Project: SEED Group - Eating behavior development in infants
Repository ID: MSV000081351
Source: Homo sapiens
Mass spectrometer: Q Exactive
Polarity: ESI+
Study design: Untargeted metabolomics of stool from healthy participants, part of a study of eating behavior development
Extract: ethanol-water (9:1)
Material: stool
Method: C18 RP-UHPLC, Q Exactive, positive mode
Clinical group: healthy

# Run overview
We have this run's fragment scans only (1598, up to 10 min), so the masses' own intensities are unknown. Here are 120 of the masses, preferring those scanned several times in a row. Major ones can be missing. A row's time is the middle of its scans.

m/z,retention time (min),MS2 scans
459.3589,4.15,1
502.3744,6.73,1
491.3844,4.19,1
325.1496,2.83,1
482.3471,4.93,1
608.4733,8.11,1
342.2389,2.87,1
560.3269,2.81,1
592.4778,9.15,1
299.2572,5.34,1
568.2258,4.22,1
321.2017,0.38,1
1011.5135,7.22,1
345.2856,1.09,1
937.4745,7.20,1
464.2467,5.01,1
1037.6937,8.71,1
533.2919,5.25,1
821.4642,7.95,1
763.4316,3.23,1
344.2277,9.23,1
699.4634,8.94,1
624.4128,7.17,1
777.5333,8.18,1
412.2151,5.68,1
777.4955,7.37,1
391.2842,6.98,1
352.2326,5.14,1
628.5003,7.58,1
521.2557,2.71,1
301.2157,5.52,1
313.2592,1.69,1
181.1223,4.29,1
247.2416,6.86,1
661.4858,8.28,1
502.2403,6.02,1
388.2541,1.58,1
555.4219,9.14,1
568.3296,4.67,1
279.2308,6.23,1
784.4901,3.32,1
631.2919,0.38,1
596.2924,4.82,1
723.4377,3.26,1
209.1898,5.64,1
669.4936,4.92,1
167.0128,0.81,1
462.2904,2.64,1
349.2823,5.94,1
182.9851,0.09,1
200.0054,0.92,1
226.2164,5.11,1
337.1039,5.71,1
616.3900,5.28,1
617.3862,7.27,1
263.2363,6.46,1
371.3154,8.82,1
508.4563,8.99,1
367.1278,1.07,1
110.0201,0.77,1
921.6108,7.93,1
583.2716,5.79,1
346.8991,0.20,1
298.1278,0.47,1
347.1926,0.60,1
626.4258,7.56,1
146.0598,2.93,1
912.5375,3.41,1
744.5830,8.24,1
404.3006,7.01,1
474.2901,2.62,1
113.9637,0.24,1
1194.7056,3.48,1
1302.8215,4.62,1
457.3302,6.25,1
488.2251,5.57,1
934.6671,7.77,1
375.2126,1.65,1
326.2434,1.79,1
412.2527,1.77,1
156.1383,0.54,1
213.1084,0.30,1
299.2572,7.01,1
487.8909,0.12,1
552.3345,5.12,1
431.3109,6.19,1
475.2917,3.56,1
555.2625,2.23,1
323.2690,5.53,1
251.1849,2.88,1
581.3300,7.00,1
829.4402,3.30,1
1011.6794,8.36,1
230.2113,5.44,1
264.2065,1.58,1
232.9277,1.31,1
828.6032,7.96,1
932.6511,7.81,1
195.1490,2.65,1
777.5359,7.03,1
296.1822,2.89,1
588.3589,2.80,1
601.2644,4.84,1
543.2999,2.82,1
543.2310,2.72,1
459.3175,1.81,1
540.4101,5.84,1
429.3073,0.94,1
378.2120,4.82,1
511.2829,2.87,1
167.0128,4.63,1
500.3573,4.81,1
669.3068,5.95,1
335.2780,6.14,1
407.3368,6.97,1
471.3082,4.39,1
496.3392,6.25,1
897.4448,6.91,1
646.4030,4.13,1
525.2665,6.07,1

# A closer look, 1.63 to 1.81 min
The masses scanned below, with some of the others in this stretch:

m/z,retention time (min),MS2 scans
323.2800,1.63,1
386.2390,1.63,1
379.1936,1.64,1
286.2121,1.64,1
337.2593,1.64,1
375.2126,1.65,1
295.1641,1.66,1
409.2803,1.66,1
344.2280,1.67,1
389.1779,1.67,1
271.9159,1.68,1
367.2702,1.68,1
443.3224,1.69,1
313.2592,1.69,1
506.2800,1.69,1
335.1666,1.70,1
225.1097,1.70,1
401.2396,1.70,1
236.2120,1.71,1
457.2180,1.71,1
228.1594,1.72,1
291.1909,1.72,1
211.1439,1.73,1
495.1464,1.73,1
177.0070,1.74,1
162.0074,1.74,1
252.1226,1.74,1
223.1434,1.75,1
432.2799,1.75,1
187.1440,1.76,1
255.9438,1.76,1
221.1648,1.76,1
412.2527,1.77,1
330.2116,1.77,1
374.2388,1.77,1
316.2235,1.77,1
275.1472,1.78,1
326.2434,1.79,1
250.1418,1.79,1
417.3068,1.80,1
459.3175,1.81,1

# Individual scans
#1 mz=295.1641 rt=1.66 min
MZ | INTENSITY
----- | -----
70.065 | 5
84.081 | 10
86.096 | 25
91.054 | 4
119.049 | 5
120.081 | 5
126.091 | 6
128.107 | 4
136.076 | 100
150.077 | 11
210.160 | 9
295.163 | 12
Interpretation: The ion is C15H23N2O4+. Estimated probability 1.00.
Peak assignments:
- 295.163 C15H23N2O4+ precursor
- 136.076 C8H10NO+
- 128.107 C7H14NO+
- 126.091 C7H12NO+
- 120.081 C8H10N+
- 119.049 C8H7O+
- 91.054 C7H7+
- 86.096 C5H12N+
- 84.081 C5H10N+
- 70.065 C4H8N+

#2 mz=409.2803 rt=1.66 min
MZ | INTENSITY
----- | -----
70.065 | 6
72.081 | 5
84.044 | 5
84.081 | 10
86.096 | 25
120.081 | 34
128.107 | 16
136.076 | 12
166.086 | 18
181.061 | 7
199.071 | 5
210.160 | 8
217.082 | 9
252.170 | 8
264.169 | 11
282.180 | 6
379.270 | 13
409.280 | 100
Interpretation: Tentative composition C21H37N4O4+. Estimated probability 0.59.
Peak assignments:
- 409.280 C21H37N4O4+ precursor
- 379.270 C20H35N4O3+
- 282.180 C14H24N3O3+
- 264.169 C14H22N3O2+
- 252.170 C13H22N3O2+
- 210.160 C11H20N3O+
- 199.071 C8H11N2O4+
- 181.061 C8H9N2O3+
- 166.086 C9H12NO2+
- 136.076 C8H10NO+
- 128.107 C7H14NO+
- 120.081 C8H10N+
- 86.096 C5H12N+
- 84.081 C5H10N+
- 84.044 C4H6NO+
- 72.081 C4H10N+
- 70.065 C4H8N+

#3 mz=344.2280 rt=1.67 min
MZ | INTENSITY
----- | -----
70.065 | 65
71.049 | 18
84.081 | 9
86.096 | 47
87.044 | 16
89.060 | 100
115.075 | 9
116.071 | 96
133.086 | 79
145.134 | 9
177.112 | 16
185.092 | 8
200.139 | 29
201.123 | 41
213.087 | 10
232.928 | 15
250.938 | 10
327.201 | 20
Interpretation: Tentative composition C14H34NO8+. Estimated probability 0.82.
Peak assignments:
- 327.201 C14H31O8+
- 177.112 C8H17O4+
- 115.075 C6H11O2+
- 89.060 C4H9O2+
- 87.044 C4H7O2+
- 71.049 C4H7O+

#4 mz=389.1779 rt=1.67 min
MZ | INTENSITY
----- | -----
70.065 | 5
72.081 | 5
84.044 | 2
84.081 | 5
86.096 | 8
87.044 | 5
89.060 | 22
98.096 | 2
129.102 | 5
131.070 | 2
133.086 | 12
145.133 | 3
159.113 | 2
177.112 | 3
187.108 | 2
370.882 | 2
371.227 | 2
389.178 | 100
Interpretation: Fragments with one fitting formula: 159.113 C7H15N2O2+, 145.133 C7H17N2O+, 129.102 C6H13N2O+, 98.096 C6H12N+, 89.060 C4H9O2+, 87.044 C4H7O2+, 86.096 C5H12N+, 84.081 C5H10N+, 84.044 C4H6NO+, 72.081 C4H10N+, 70.065 C4H8N+. No confident formula. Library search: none.

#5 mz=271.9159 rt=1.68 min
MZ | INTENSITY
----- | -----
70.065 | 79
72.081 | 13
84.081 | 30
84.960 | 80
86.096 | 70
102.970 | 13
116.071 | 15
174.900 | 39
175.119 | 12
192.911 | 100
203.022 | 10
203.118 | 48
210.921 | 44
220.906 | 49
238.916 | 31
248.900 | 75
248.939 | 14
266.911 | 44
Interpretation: Likely inorganic or metal-containing ion. Estimated probability 0.80.

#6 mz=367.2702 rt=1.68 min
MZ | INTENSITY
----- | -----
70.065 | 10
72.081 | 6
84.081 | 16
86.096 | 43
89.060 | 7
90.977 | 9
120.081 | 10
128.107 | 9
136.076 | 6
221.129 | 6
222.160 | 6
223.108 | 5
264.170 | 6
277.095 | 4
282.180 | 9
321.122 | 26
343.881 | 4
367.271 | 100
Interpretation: Fragments with one fitting formula: 136.076 C8H10NO+, 128.107 C7H14NO+, 120.081 C8H10N+, 89.060 C4H9O2+, 86.096 C5H12N+, 84.081 C5H10N+, 72.081 C4H10N+, 70.065 C4H8N+. No confident formula. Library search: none.

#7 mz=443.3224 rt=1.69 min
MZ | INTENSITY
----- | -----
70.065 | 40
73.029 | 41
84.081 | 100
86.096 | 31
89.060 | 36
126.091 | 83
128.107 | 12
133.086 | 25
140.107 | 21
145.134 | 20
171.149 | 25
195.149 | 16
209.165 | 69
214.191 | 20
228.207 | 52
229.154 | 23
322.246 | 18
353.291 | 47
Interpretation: Tentative composition C22H43N4O5+. Estimated probability 0.67.
Peak assignments:
- 353.291 C19H37N4O2+
- 229.154 C11H21N2O3+
- 228.207 C12H26N3O+
- 214.191 C11H24N3O+
- 209.165 C12H21N2O+
- 195.149 C11H19N2O+
- 171.149 C9H19N2O+
- 145.134 C7H17N2O+
- 140.107 C8H14NO+
- 128.107 C7H14NO+
- 126.091 C7H12NO+
- 86.096 C5H12N+
- 84.081 C5H10N+
- 73.029 C3H5O2+
- 70.065 C4H8N+

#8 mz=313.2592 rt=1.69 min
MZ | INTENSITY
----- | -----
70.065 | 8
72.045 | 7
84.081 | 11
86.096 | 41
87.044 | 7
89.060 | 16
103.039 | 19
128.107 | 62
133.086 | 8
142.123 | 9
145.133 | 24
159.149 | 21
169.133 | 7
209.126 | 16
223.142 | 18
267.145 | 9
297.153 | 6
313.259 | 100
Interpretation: Fragments with one fitting formula: 159.149 C8H19N2O+, 142.123 C8H16NO+, 128.107 C7H14NO+, 103.039 C4H7O3+, 89.060 C4H9O2+, 87.044 C4H7O2+, 86.096 C5H12N+, 84.081 C5H10N+, 72.045 C3H6NO+, 70.065 C4H8N+. No confident formula. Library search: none.

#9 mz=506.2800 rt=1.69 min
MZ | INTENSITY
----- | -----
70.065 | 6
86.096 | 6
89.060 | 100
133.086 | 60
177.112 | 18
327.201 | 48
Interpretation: Likely formula C20H40O13 ([M+NH4]+, ion C20H44NO13+). Estimated probability 0.96.
Possible structures for C20H40O13 [M+NH4]+ (probability):
- 0.20 OCCOCCOCCOCCOCCOCCOCCOC1OC(CO)C(O)C(O)C1O (in silico)
- 0.80 something else
Peak assignments:
- 327.201 C14H31O8+
- 177.112 C8H17O4+
- 89.060 C4H9O2+

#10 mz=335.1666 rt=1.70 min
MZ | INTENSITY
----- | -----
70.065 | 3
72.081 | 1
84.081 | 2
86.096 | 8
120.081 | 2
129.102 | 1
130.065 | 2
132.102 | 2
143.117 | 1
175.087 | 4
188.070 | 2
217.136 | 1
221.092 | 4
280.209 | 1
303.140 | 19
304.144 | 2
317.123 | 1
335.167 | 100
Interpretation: Neutral losses: CH4O to 303.140. Fragments with one fitting formula: 132.102 C6H14NO2+, 130.065 C9H8N+, 120.081 C8H10N+, 86.096 C5H12N+, 84.081 C5H10N+, 72.081 C4H10N+, 70.065 C4H8N+. No confident formula. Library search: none.

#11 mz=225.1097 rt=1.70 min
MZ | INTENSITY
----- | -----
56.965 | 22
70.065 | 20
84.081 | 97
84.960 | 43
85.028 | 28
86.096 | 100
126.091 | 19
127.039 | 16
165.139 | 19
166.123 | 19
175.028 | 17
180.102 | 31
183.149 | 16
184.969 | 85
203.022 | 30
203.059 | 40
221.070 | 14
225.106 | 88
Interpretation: Fragments with one fitting formula: 86.096 C5H12N+, 85.028 C4H5O2+, 84.081 C5H10N+, 70.065 C4H8N+. No confident formula. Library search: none.

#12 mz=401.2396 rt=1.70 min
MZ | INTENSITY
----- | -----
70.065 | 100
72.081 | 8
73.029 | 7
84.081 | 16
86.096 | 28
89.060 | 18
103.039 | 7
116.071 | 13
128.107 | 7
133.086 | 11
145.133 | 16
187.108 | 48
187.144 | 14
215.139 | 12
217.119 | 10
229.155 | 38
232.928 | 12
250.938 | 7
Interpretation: Likely formula C18H32N4O6 ([M+H]+, ion C18H33N4O6+). A better scan would help confirm this. Estimated probability 0.83.
Peak assignments:
- 229.155 C11H21N2O3+
- 217.119 C9H17N2O4+
- 215.139 C10H19N2O3+
- 187.144 C9H19N2O2+
- 187.108 C8H15N2O3+
- 145.133 C7H17N2O+
- 128.107 C7H14NO+
- 116.071 C5H10NO2+
- 103.039 C4H7O3+
- 89.060 C4H9O2+
- 86.096 C5H12N+
- 84.081 C5H10N+
- 73.029 C3H5O2+
- 72.081 C4H10N+
- 70.065 C4H8N+

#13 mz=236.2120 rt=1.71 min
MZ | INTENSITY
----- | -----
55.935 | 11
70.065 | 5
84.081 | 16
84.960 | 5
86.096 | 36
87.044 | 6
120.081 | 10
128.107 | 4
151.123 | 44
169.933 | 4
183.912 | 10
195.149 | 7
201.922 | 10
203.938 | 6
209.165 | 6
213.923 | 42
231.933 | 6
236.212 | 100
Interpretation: The ion is C14H26N3+. A better scan would help confirm this.

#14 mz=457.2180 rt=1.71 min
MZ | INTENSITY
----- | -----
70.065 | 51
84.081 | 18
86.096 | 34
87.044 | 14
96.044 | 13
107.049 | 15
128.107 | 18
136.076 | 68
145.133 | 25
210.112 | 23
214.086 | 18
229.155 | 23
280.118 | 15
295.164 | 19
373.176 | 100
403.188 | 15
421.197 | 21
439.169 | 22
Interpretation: Likely formula C21H32N2O9 ([M+H]+, ion C21H33N2O9+). Estimated probability 0.89.
Peak assignments:
- 421.197 C21H29N2O7+
- 403.188 C21H27N2O6+
- 373.176 C20H25N2O5+
- 295.164 C15H23N2O4+
- 280.118 C14H18NO5+
- 229.155 C11H21N2O3+
- 214.086 C13H12NO2+
- 210.112 C11H16NO3+
- 145.133 C7H17N2O+
- 136.076 C8H10NO+
- 128.107 C7H14NO+
- 107.049 C7H7O+
- 96.044 C5H6NO+
- 87.044 C4H7O2+
- 86.096 C5H12N+
- 84.081 C5H10N+
- 70.065 C4H8N+

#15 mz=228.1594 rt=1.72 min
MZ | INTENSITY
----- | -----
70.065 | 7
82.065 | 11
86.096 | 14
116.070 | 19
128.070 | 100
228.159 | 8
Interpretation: Likely formula C12H21NO3 ([M+H]+, ion C12H22NO3+). Estimated probability 0.91.
Peak assignments:
- 228.159 C12H22NO3+ precursor
- 128.070 C6H10NO2+
- 116.070 C5H10NO2+
- 86.096 C5H12N+
- 82.065 C5H8N+
- 70.065 C4H8N+

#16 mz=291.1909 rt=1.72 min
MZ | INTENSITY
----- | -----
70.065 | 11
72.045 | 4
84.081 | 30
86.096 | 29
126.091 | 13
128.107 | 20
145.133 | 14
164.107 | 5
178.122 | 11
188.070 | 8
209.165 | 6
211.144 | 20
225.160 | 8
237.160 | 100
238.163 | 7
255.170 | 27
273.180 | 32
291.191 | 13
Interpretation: Likely formula C13H26N2O5 ([M+H]+, ion C13H27N2O5+). Estimated probability 0.91.
Peak assignments:
- 291.191 C13H27N2O5+ precursor
- 273.180 C13H25N2O4+
- 255.170 C13H23N2O3+
- 237.160 C13H21N2O2+
- 225.160 C12H21N2O2+
- 211.144 C11H19N2O2+
- 209.165 C12H21N2O+
- 178.122 C11H16NO+
- 164.107 C10H14NO+
- 145.133 C7H17N2O+
- 128.107 C7H14NO+
- 126.091 C7H12NO+
- 86.096 C5H12N+
- 84.081 C5H10N+
- 72.045 C3H6NO+
- 70.065 C4H8N+

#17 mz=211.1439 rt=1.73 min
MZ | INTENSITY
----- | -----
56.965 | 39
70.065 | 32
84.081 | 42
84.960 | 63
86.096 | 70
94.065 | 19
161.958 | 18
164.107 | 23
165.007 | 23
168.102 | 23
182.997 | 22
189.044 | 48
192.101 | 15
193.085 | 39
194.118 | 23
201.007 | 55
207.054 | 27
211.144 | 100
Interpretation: Likely formula C11H15NO2 ([M+NH4]+, ion C11H19N2O2+). Estimated probability 0.72.
Possible structures (probability):
- 0.08 Cyclo(proline-leucine), CC(C)CC1NC(=O)C2CCCN2C1=O as [M+H]+
- 0.03 1-(furan-2-yl)-2-piperidin-1-ylethanone, O=C(CN1CCCCC1)c1ccco1 as [M+NH4]+
- 0.89 something else
Peak assignments:
- 211.144 C11H19N2O2+ precursor
- 194.118 C11H16NO2+
- 168.102 C9H14NO2+
- 164.107 C10H14NO+
- 94.065 C6H8N+
- 86.096 C5H12N+
- 84.081 C5H10N+
- 70.065 C4H8N+

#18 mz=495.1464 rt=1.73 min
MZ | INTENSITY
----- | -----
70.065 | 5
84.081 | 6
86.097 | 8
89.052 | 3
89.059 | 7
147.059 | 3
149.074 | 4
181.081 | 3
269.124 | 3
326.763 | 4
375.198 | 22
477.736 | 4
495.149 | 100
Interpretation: Fragments with one fitting formula: 89.059 C4H9O2+, 86.097 C5H12N+, 84.081 C5H10N+, 70.065 C4H8N+. No confident formula. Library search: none.

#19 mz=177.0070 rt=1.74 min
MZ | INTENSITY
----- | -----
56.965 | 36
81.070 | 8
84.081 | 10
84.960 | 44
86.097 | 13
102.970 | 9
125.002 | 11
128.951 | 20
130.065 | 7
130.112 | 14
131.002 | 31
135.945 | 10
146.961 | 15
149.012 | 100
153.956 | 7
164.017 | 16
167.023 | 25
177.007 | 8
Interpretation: Reads as calcium adduct ion (CaC4H9O5+). Estimated probability 0.91.

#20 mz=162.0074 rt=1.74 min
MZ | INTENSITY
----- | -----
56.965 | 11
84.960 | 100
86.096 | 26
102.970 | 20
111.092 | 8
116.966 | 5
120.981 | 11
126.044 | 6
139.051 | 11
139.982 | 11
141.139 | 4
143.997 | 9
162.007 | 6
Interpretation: Likely metal adduct ion. Estimated probability 0.64.

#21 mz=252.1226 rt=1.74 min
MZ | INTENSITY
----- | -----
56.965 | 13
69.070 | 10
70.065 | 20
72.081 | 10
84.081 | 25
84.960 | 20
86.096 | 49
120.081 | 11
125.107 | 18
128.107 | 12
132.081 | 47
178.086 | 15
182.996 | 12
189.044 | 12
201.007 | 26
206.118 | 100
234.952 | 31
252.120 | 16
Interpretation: Likely formula C13H17NO4 ([M+H]+, ion C13H18NO4+). Estimated probability 0.95.
Peak assignments:
- 206.118 C12H16NO2+
- 178.086 C10H12NO2+
- 132.081 C9H10N+
- 128.107 C7H14NO+
- 120.081 C8H10N+
- 86.096 C5H12N+
- 84.081 C5H10N+
- 72.081 C4H10N+
- 70.065 C4H8N+
- 69.070 C5H9+

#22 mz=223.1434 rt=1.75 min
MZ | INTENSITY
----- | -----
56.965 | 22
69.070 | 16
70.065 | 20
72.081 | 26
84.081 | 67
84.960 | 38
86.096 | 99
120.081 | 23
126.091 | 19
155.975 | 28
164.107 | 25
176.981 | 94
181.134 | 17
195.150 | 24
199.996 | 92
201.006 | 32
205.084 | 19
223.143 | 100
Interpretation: Tentative composition C12H19N2O2+. A better scan would help confirm this. Estimated probability 0.81.
Peak assignments:
- 223.143 C12H19N2O2+ precursor
- 195.150 C11H19N2O+
- 181.134 C10H17N2O+
- 164.107 C10H14NO+
- 126.091 C7H12NO+
- 120.081 C8H10N+
- 86.096 C5H12N+
- 84.081 C5H10N+
- 72.081 C4H10N+
- 70.065 C4H8N+
- 69.070 C5H9+

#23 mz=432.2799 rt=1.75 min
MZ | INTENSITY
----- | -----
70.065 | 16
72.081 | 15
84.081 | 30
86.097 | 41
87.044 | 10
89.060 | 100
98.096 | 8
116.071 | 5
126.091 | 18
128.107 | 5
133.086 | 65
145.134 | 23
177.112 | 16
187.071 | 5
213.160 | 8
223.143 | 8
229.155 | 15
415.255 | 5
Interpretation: The ion is C18H42NO10+. Estimated probability 1.00.
Peak assignments:
- 415.255 C18H39O10+
- 177.112 C8H17O4+
- 89.060 C4H9O2+
- 87.044 C4H7O2+

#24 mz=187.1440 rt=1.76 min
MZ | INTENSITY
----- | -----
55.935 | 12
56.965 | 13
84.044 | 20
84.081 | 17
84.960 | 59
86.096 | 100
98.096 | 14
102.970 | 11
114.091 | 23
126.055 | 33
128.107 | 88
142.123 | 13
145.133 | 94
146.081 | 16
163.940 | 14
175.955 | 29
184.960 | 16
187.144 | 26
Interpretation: Likely N-(5-acetamidopentyl)acetamide, CC(=O)NCCCCCNC(C)=O (C9H18N2O2, [M+H]+). Estimated probability 0.75. Likely class: Carboxylic acids and derivatives.
Possible structures for C9H18N2O2 [M+H]+ (probability):
- 0.75 N-(5-acetamidopentyl)acetamide, CC(=O)NCCCCCNC(C)=O
- 0.25 something else
Peak assignments:
- 187.144 C9H19N2O2+ precursor
- 145.133 C7H17N2O+
- 142.123 C8H16NO+
- 128.107 C7H14NO+
- 114.091 C6H12NO+
- 98.096 C6H12N+
- 86.096 C5H12N+
- 84.081 C5H10N+
- 84.044 C4H6NO+

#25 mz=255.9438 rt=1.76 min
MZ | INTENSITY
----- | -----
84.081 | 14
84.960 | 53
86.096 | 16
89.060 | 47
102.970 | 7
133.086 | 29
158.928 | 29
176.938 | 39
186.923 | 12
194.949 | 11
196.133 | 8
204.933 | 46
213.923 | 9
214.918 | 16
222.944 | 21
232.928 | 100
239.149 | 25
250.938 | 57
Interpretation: Likely inorganic or metal-containing ion. Estimated probability 0.80.

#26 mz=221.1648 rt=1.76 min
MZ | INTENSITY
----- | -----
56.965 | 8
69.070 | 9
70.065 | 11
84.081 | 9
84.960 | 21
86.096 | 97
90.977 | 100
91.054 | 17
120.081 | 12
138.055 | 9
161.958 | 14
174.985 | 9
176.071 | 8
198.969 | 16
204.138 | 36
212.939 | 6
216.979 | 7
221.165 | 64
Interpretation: Likely formula C13H20N2O ([M+H]+, ion C13H21N2O+). Estimated probability 0.93.
Possible structures for C13H20N2O [M+H]+ (probability):
- 0.22 N-(5-aminopentyl)-2-phenylacetamide, NCCCCCNC(=O)Cc1ccccc1 (in silico)
- 0.78 something else
Peak assignments:
- 221.165 C13H21N2O+ precursor
- 204.138 C13H18NO+
- 120.081 C8H10N+
- 91.054 C7H7+
- 86.096 C5H12N+
- 84.081 C5H10N+
- 70.065 C4H8N+
- 69.070 C5H9+

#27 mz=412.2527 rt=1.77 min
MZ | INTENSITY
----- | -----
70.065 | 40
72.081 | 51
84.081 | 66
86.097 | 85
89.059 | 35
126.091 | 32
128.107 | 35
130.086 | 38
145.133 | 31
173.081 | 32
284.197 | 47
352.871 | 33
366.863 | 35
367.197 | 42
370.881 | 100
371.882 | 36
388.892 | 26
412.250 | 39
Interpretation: Tentative composition C18H38NO9+. This ion alone may not settle the call. Estimated probability 0.72.
Peak assignments:
- 412.250 C18H38NO9+ precursor
- 367.197 C16H31O9+
- 173.081 C8H13O4+
- 130.086 C6H12NO2+
- 128.107 C7H14NO+
- 126.091 C7H12NO+
- 89.059 C4H9O2+
- 86.097 C5H12N+
- 84.081 C5H10N+
- 72.081 C4H10N+
- 70.065 C4H8N+

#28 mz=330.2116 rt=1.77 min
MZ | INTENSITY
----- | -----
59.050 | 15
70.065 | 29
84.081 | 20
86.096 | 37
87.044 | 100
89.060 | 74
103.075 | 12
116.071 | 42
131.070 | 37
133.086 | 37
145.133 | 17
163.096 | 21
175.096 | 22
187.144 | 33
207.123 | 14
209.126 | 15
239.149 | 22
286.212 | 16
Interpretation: Tentative composition C13H32NO8+. This ion alone may not settle the call. Estimated probability 0.85.
Peak assignments:
- 239.149 C10H23O6+
- 175.096 C8H15O4+
- 163.096 C7H15O4+
- 131.070 C6H11O3+
- 116.071 C5H10NO2+
- 103.075 C5H11O2+
- 89.060 C4H9O2+
- 87.044 C4H7O2+
- 86.096 C5H12N+
- 84.081 C5H10N+
- 70.065 C4H8N+
- 59.050 C3H7O+

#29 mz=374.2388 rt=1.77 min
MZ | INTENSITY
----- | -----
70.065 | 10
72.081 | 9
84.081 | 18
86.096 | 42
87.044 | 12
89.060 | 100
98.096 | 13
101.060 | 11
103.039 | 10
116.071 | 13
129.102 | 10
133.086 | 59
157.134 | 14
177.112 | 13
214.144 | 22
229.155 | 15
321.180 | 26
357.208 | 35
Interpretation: The ion is C15H36NO9+. Estimated probability 0.99.
Peak assignments:
- 177.112 C8H17O4+
- 103.039 C4H7O3+
- 101.060 C5H9O2+
- 89.060 C4H9O2+
- 87.044 C4H7O2+

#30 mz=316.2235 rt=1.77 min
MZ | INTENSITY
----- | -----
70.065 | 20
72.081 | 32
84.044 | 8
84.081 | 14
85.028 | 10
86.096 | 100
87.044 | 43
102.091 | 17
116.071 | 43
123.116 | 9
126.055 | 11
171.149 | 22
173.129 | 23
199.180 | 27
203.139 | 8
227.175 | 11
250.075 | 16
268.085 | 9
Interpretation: Likely formula C15H29N3O4 ([M+H]+, ion C15H30N3O4+). Estimated probability 0.94.
Possible structures for C15H29N3O4 [M+H]+ (probability):
- 0.05 Ile-Ala-Ile, CCC(C)C(N)C(=O)NC(C)C(=O)NC(C(=O)O)C(C)CC
- 0.04 Ile-Ile-Ala, CCC(C)C(N)C(=O)NC(C(=O)NC(C)C(=O)O)C(C)CC
- 0.04 Leu-Ala-Ile, CCC(C)C(NC(=O)C(C)NC(=O)C(N)CC(C)C)C(=O)O
- 0.04 Ile-Leu-Ala, CCC(C)C(N)C(=O)NC(CC(C)C)C(=O)NC(C)C(=O)O
- 0.83 something else
Peak assignments:
- 227.175 C12H23N2O2+
- 203.139 C9H19N2O3+
- 199.180 C11H23N2O+
- 173.129 C8H17N2O2+
- 171.149 C9H19N2O+
- 126.055 C6H8NO2+
- 123.116 C9H15+
- 116.071 C5H10NO2+
- 102.091 C5H12NO+
- 87.044 C4H7O2+
- 86.096 C5H12N+
- 85.028 C4H5O2+
- 84.081 C5H10N+
- 84.044 C4H6NO+
- 72.081 C4H10N+
- 70.065 C4H8N+

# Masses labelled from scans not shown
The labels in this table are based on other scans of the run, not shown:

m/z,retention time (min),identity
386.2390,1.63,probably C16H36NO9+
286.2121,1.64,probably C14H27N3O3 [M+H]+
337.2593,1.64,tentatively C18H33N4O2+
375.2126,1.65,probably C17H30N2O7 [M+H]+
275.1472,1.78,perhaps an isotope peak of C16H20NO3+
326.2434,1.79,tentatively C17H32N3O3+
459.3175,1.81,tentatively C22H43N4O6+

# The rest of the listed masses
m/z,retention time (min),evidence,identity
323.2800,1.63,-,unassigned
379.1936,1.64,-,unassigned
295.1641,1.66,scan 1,C15H23N2O4+
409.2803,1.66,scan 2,tentatively C21H37N4O4+
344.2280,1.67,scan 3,tentatively C14H34NO8+
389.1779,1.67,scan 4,unassigned
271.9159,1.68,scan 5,probably an inorganic or metal-containing ion
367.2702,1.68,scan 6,unassigned
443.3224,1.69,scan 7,tentatively C22H43N4O5+
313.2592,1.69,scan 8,unassigned
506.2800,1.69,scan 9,probably C20H40O13 [M+NH4]+
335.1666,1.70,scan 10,unassigned
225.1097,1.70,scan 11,unassigned
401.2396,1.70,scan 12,probably C18H32N4O6 [M+H]+
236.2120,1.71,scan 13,probably C14H26N3+
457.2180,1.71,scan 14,probably C21H32N2O9 [M+H]+
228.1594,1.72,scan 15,probably C12H21NO3 [M+H]+
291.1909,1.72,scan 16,probably C13H26N2O5 [M+H]+
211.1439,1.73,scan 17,probably C11H15NO2 [M+NH4]+
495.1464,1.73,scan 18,unassigned
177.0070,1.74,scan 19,probably a calcium adduct ion
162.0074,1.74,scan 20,probably a metal adduct ion
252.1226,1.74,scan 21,probably C13H17NO4 [M+H]+
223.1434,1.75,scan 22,tentatively C12H19N2O2+
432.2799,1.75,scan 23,C18H42NO10+
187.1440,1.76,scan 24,"likely N-(5-acetamidopentyl)acetamide, C9H18N2O2 [M+H]+"
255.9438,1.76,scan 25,probably an inorganic or metal-containing ion
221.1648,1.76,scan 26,probably C13H20N2O [M+H]+
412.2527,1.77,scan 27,tentatively C18H38NO9+
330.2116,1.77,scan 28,tentatively C13H32NO8+
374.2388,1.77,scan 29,C15H36NO9+
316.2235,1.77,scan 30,probably C15H29N3O4 [M+H]+
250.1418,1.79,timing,probably [M+Na]+ of the molecule that gives 228.1594 (C12H21NO3)
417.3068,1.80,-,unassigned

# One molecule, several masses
- At 1.72 min, 2 masses probably come from one molecule, C12H21NO3: 228.1594 [M+H]+ and 250.1418 [M+Na]+.